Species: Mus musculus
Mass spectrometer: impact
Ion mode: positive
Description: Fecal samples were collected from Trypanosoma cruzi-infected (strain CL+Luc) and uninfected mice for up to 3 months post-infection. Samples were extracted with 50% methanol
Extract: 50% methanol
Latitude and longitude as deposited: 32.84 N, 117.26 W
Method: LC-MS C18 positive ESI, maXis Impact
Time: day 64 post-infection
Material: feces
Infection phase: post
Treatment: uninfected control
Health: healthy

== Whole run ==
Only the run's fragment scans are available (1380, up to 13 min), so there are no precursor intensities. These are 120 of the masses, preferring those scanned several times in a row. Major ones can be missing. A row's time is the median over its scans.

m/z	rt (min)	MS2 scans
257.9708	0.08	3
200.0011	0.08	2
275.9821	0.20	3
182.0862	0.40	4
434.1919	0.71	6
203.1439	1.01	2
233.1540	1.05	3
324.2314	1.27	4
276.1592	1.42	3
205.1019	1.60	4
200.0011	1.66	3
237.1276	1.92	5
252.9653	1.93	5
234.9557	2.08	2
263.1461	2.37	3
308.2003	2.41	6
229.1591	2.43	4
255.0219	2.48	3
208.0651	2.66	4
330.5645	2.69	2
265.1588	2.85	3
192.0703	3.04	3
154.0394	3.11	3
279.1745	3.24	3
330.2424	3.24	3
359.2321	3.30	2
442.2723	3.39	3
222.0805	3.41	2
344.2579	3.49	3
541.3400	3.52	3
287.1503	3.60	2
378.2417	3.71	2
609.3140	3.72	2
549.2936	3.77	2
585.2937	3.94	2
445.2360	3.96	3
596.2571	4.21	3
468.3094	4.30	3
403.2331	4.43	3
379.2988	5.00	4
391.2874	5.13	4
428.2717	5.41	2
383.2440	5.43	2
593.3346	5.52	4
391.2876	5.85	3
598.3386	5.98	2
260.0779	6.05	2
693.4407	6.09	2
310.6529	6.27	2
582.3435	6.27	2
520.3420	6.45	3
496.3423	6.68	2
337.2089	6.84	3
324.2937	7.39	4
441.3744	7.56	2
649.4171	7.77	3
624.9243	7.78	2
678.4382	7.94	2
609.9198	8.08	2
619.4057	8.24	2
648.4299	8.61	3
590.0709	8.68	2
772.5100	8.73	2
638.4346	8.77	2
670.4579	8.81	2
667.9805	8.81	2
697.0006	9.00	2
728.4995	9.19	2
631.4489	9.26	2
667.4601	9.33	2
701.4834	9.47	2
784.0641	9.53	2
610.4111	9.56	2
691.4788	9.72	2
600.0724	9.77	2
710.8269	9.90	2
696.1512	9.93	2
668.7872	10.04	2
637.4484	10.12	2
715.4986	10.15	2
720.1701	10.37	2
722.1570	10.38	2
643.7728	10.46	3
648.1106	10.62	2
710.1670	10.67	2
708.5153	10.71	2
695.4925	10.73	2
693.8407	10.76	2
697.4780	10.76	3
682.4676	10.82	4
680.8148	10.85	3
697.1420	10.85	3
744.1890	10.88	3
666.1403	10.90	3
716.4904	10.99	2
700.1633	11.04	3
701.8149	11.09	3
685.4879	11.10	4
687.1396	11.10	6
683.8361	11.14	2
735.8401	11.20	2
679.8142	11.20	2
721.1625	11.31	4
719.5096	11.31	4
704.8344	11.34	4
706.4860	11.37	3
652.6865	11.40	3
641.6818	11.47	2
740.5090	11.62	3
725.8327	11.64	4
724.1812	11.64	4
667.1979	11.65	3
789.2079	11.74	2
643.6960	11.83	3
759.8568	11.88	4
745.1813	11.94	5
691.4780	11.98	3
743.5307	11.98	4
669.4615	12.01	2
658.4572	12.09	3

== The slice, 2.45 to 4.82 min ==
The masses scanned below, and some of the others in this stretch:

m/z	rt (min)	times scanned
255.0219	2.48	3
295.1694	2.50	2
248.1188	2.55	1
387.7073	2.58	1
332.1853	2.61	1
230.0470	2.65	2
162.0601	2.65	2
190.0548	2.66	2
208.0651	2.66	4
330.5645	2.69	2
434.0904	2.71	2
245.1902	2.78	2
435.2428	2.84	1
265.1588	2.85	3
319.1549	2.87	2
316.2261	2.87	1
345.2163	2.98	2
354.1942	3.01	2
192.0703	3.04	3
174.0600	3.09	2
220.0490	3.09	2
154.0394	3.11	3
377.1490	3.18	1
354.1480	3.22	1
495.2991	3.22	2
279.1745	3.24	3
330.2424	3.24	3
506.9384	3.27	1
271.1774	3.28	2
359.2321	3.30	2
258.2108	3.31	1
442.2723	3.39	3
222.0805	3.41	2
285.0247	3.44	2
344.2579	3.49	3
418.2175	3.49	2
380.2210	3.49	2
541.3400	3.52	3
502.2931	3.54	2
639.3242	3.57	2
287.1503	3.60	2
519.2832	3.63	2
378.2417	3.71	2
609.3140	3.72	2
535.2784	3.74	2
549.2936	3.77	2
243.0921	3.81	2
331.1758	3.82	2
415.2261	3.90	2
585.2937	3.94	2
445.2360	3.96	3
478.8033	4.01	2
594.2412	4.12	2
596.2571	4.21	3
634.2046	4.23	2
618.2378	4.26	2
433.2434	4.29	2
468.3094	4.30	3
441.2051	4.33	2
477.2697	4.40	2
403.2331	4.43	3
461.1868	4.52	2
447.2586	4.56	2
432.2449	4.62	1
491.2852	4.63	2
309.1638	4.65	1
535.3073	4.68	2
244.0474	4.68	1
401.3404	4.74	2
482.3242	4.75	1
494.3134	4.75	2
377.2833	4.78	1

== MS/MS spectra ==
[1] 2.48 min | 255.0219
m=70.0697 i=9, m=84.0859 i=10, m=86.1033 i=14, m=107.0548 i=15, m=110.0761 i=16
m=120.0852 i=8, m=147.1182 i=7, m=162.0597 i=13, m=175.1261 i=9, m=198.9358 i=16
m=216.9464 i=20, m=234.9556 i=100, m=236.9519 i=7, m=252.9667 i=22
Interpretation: Reads as inorganic or metal-containing ion. A better scan would help confirm this. Confidence 0.78.

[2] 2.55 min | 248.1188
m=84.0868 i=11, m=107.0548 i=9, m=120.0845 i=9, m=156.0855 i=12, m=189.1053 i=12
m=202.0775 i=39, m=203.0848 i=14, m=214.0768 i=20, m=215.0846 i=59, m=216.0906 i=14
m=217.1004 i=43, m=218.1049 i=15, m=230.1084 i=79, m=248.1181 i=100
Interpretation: Mass differences fit H2O to 230.1084, C2H6O to 202.0775.

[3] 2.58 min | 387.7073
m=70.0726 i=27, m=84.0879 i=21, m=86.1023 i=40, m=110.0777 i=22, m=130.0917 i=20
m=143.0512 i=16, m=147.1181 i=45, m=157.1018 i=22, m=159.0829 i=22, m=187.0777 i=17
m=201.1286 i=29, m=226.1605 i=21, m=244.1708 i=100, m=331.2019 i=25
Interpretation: Small ions: 147.1181 C11H15+.

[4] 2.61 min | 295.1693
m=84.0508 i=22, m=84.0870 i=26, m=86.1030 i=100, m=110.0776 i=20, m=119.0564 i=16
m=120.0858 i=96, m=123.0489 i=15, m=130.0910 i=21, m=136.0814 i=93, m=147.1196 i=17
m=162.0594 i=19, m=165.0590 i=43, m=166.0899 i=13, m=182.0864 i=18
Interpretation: Ion formula probably C15H23N2O4+. A better scan would help confirm this. Much of the strong signal is not assigned to this ion.

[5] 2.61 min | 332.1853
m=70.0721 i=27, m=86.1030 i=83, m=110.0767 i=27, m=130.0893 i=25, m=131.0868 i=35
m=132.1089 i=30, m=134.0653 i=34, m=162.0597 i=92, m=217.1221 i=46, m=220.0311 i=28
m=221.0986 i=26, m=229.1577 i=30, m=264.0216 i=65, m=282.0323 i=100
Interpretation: Ion formula probably C19H26NO4+. A better scan would help confirm this. Much of the strong signal is not assigned to this ion.

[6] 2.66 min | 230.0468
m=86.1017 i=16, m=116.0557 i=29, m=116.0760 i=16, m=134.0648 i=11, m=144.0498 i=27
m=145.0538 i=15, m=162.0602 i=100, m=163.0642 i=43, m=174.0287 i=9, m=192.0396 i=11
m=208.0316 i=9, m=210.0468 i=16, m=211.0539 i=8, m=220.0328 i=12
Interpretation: Ion formula probably C7H13NNaO4S+. Another ion of the same compound would help confirm this.

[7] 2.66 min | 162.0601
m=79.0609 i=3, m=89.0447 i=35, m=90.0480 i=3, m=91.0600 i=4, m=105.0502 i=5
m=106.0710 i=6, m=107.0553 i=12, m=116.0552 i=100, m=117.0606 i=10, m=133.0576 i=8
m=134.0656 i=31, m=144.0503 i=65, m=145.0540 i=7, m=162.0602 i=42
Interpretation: Ion formula probably C6H12NO2S+. A better scan would help confirm this.

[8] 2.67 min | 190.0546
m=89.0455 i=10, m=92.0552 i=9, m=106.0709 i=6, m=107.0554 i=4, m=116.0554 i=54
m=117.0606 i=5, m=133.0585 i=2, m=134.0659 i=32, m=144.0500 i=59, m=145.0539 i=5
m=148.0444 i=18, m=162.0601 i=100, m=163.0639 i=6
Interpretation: Likely formula C7H11NO3S ([M+H]+, ion C7H12NO3S+). A better scan would help confirm this. Confidence 0.89.
Chance of each structure for C7H11NO3S [M+H]+:
  CC(NC1CCSC1=O)C(=O)O, p=0.10
  CC1(C)SCC(C(=O)O)N1C=O, p=0.09
  3-[formyl(methyl)amino]thiolane-3-carboxylic acid, CN(C=O)C1(C(=O)O)CCSC1, p=0.04
  3-formyl-5,5-dimethyl-1,3-thiazolidine-4-carboxylic acid, CC1(C)SCN(C=O)C1C(=O)O, p=0.03
  6,6-dimethyl-5-oxothiomorpholine-3-carboxylic acid, CC1(C)SCC(C(=O)O)NC1=O, p=0.03
  not listed, p=0.71
Annotated peaks:
  162.0601: C6H12NO2S+ (loss of CO)
  148.0444: C5H10NO2S+ (loss of C2H2O)
  144.0500: C6H10NOS+ (loss of CH2O2)

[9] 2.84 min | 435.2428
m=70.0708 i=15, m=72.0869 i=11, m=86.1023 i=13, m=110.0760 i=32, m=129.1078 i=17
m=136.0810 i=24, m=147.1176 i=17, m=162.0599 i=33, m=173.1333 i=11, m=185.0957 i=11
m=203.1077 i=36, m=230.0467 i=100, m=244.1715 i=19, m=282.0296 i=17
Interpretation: Small ions: 147.1176 C11H15+.

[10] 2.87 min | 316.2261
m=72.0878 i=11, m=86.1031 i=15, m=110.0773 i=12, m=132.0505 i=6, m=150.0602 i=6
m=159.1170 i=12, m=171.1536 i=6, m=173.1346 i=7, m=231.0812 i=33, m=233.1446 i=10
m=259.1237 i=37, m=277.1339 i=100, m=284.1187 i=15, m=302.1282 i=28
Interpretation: Ion formula probably C15H30N3O4+. A better scan would help confirm this. Much of the strong signal is not assigned to this ion.

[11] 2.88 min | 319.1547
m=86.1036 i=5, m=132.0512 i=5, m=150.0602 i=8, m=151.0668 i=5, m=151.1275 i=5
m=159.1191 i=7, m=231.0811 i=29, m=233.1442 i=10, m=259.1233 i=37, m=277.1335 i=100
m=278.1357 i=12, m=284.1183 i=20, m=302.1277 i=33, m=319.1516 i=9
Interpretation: Ion formula probably C14H19N6O3+. A better scan would help confirm this. Confidence 0.69.
Annotated peaks:
  319.1516: C14H19N6O3+ (precursor)
  302.1277: C14H16N5O3+ (loss of NH3)
  284.1183: C14H14N5O2+ (loss of H2O + NH3)
  277.1335: C13H17N4O3+ (loss of CH2N2)

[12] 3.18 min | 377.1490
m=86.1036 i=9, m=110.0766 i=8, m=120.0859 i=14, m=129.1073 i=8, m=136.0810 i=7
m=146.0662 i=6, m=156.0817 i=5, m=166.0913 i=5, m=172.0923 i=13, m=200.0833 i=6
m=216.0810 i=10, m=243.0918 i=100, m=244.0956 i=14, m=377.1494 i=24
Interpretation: [M+H]+ of C17H20N4O6; best candidate, uncertain: Riboflavin, Cc1cc2nc3c(=O)[nH]c(=O)nc-3n(CC(O)C(O)C(O)CO)c2cc1C. Confidence 0.52. Likely class: Pteridines and derivatives. A better scan would help confirm this.
Chance of each structure for C17H20N4O6 [M+H]+:
  Riboflavin, Cc1cc2nc3c(=O)[nH]c(=O)nc-3n(CC(O)C(O)C(O)CO)c2cc1C, p=0.52
  Cc1ccc2c(nc3c(=O)[nH]c(=O)nc-3n2CC(O)C(O)C(O)CO)c1C, p=0.09
  not listed, p=0.39
Annotated peaks:
  377.1494: C17H21N4O6+ (precursor)
  216.0810: C16H10N+
  200.0833: C11H10N3O+ (loss of C6H11NO5)
  156.0817: C11H10N+

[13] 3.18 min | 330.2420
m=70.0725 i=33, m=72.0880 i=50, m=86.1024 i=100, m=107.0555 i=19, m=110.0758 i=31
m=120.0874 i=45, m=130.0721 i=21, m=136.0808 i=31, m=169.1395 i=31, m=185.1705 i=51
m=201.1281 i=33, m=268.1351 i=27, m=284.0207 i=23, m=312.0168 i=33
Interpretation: Ion formula probably C16H32N3O4+. A better scan would help confirm this. Much of the strong signal is not assigned to this ion.

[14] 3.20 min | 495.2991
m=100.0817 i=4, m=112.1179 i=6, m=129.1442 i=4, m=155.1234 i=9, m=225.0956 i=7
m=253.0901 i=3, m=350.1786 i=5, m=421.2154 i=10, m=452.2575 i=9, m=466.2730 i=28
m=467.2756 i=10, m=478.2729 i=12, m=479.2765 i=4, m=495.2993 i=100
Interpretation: Likely formula C28H38N4O4 ([M+H]+, ion C28H39N4O4+). Confidence 0.77. Likely class: Macrolactams.
Chance of each structure for C28H38N4O4 [M+H]+:
  O=C1CC2NCCCNCCCCN(CCCN1)C(=O)CCc1ccc(O)c(c1)Oc1ccc2cc1 (in silico), p=0.17
  not listed, p=0.83
Annotated peaks:
  495.2993: C28H39N4O4+ (precursor)
  478.2729: C28H36N3O4+ (loss of NH3)
  466.2730: C27H36N3O4+ (loss of CH3N)
  452.2575: C26H34N3O4+ (loss of C2H5N)
  421.2154: C25H29N2O4+ (loss of C3H10N2)
  350.1786: C22H24NO3+ (loss of C6H15N3O)

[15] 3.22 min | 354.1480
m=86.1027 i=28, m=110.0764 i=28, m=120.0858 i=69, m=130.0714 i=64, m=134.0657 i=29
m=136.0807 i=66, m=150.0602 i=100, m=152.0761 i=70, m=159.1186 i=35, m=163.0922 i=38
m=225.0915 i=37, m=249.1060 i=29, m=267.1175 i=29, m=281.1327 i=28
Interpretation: Ion formula probably C19H20N3O4+. Much of the strong signal is not assigned to this ion.

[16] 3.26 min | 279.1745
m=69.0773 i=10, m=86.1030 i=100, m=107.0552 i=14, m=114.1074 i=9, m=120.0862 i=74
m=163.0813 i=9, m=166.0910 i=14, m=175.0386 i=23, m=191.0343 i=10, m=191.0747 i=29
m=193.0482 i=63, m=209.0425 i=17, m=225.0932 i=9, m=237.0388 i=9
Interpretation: Ion formula probably C15H23N2O3+. A better scan would help confirm this. Much of the strong signal is not assigned to this ion.

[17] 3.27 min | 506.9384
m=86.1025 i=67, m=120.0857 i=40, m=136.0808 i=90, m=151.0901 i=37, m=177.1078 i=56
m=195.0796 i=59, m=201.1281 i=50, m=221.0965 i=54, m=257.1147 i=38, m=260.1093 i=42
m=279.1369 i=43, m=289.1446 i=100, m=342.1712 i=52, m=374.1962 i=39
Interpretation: Unknown.

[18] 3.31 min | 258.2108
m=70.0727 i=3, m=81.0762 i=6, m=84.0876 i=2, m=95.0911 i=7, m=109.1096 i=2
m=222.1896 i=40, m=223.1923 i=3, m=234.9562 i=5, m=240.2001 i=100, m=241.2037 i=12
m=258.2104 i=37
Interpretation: Mass differences fit H2O to 240.2001, 2 H2O to 222.1896.

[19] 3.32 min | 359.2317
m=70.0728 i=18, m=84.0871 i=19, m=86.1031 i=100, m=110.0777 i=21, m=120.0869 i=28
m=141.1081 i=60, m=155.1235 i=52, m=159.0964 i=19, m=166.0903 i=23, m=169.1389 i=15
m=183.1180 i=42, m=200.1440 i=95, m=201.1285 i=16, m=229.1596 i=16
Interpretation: Ion formula probably C16H31N4O5+. A better scan would help confirm this. Much of the strong signal is not assigned to this ion.

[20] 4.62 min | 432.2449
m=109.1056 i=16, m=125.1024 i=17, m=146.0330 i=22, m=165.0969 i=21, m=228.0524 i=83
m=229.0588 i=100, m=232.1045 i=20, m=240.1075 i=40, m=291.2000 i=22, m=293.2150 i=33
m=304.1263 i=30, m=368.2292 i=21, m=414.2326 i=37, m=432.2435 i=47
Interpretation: Mass differences fit H2O to 414.2326, CH2O2 + H2O to 368.2292.

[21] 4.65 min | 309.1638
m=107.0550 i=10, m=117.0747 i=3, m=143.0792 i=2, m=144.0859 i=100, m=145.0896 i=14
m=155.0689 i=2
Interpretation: Candidate ion formulas, none certain: C16H25N2O2S+, score 0.15.

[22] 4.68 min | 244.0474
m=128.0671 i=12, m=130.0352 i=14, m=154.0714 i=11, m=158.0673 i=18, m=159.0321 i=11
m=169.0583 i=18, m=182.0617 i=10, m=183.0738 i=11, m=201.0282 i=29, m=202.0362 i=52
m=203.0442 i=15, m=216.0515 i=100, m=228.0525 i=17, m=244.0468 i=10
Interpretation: Mass differences fit CO to 216.0515, C2H2O to 202.0362. Candidate ion formulas, none certain: C10H14NO2S2+, score 0.47.

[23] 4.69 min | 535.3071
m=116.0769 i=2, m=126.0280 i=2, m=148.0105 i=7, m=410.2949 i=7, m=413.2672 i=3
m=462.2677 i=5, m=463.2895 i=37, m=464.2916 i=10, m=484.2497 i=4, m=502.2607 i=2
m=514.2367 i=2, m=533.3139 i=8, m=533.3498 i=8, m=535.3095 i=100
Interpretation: Likely formula C25H46N2O8S ([M+H]+, ion C25H47N2O8S+). A better scan would help confirm this. Confidence 0.76.
Chance of each structure for C25H46N2O8S [M+H]+:
  C[N+](C)(C)CC(CC(=O)[O-])OC(=O)CCCCCCCC=CCCCCCC(=O)NCCS(=O)(=O)O (in silico), p=0.16
  not listed, p=0.84
Annotated peaks:
  535.3095: C25H47N2O8S+ (precursor)
  463.2895: C22H43N2O6S+ (loss of C3H4O2)

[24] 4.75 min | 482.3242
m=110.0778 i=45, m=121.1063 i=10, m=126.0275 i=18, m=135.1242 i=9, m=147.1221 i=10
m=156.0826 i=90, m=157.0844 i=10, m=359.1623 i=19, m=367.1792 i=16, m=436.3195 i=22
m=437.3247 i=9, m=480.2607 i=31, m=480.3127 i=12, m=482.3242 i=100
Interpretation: Mass differences fit CH2O2 to 436.3195. Small ions: 156.0826 C11H10N+.

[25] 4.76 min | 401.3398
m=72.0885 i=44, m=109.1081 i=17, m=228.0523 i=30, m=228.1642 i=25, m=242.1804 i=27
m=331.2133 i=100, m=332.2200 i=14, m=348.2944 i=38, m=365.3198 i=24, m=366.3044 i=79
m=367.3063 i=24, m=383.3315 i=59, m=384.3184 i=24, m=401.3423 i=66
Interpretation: Likely formula C22H44N2O4 ([M+H]+, ion C22H45N2O4+). Much of the strong signal is not assigned to this ion.

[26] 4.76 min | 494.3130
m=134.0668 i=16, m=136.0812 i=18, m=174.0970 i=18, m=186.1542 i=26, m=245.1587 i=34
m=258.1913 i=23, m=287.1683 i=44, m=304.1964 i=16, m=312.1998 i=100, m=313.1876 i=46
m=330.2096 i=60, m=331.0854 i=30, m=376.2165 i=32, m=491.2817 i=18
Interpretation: Ion formula probably C27H44NO7+. The call may need more than this one scan.

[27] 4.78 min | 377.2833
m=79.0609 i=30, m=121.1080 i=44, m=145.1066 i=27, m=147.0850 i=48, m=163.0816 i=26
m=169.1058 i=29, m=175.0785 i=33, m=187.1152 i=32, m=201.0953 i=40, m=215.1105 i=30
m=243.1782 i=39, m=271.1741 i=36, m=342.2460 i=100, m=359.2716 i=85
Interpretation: Ion formula probably C22H37N2O3+. A better scan would help confirm this. Much of the strong signal is not assigned to this ion.

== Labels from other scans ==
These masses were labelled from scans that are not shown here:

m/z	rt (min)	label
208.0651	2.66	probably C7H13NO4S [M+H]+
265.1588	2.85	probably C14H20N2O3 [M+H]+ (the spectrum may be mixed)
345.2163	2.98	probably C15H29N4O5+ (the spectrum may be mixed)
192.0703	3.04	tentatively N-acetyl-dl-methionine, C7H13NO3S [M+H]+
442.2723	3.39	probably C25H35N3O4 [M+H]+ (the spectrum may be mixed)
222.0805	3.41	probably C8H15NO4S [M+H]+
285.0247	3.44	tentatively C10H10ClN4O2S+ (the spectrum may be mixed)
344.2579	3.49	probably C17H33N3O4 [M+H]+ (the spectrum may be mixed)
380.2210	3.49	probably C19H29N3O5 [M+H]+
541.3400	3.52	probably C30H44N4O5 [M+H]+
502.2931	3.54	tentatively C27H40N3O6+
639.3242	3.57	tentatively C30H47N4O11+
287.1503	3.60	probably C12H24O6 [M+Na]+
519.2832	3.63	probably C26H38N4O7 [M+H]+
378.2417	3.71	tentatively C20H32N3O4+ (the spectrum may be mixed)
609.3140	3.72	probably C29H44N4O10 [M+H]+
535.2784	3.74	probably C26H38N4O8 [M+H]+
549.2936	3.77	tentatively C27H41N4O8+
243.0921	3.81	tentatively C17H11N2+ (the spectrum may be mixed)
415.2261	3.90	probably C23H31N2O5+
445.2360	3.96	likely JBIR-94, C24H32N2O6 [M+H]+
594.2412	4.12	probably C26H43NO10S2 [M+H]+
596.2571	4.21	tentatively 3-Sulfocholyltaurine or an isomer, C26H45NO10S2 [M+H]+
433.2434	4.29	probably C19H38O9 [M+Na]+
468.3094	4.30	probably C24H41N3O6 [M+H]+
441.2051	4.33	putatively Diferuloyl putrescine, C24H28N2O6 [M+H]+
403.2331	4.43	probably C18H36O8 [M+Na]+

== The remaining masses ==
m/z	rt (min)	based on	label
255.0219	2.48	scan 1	probably an inorganic or metal-containing ion
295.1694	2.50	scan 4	tentatively C15H23N2O4+ (the spectrum may be mixed)
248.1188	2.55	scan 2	unlabelled
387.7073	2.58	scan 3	unlabelled
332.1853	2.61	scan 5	tentatively C19H26NO4+ (the spectrum may be mixed)
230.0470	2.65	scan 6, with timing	probably [M+Na]+ of the molecule that gives 208.0651 (C7H13NO4S)
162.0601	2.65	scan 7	tentatively C6H12NO2S+
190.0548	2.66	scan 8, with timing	probably [M+H-H2O]+ of the molecule that gives 208.0651 (C7H13NO4S)
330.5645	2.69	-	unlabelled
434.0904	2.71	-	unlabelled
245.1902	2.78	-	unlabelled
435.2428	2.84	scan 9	unlabelled
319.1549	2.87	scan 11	tentatively C14H19N6O3+
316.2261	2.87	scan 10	tentatively C15H30N3O4+ (the spectrum may be mixed)
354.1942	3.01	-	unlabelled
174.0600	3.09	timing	probably [M+H-H2O]+ of the molecule that gives 192.0703 (tentatively N-acetyl-dl-methionine)
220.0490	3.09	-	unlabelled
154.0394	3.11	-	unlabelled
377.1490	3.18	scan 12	tentatively Riboflavin, C17H20N4O6 [M+H]+
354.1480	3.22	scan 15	tentatively C19H20N3O4+ (the spectrum may be mixed)
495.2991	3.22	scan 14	probably C28H38N4O4 [M+H]+
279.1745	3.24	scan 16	tentatively C15H23N2O3+ (the spectrum may be mixed)
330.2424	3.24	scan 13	tentatively C16H32N3O4+ (the spectrum may be mixed)
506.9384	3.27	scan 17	unlabelled
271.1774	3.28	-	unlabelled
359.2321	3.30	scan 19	tentatively C16H31N4O5+ (the spectrum may be mixed)
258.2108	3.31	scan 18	unlabelled
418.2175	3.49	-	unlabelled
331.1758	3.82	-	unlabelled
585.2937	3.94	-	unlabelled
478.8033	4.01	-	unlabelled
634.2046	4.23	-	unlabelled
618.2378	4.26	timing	probably [M+Na]+ of the molecule that gives 596.2571 (tentatively 3-Sulfocholyltaurine or an isomer)
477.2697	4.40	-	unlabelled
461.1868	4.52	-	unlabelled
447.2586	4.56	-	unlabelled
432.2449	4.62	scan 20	unlabelled
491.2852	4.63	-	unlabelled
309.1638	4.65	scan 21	unlabelled
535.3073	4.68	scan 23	probably C25H46N2O8S [M+H]+
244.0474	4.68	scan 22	unlabelled
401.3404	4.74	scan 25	probably C22H44N2O4 [M+H]+ (the spectrum may be mixed)
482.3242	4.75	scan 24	unlabelled
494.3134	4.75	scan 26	tentatively C27H44NO7+
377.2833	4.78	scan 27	tentatively C22H37N2O3+ (the spectrum may be mixed)

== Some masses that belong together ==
- At 2.66 min, 3 masses probably come from one molecule, C7H13NO4S: 208.0651 [M+H]+, 230.0470 [M+Na]+ and 190.0548 [M+H-H2O]+.
- At 3.04 min, 2 masses probably come from one molecule, tentatively N-acetyl-dl-methionine (C7H13NO3S): 192.0703 [M+H]+ and 174.0600 [M+H-H2O]+.
- At 4.21 min, 2 masses probably come from one molecule, tentatively 3-Sulfocholyltaurine or an isomer (C26H45NO10S2): 596.2571 [M+H]+ and 618.2378 [M+Na]+.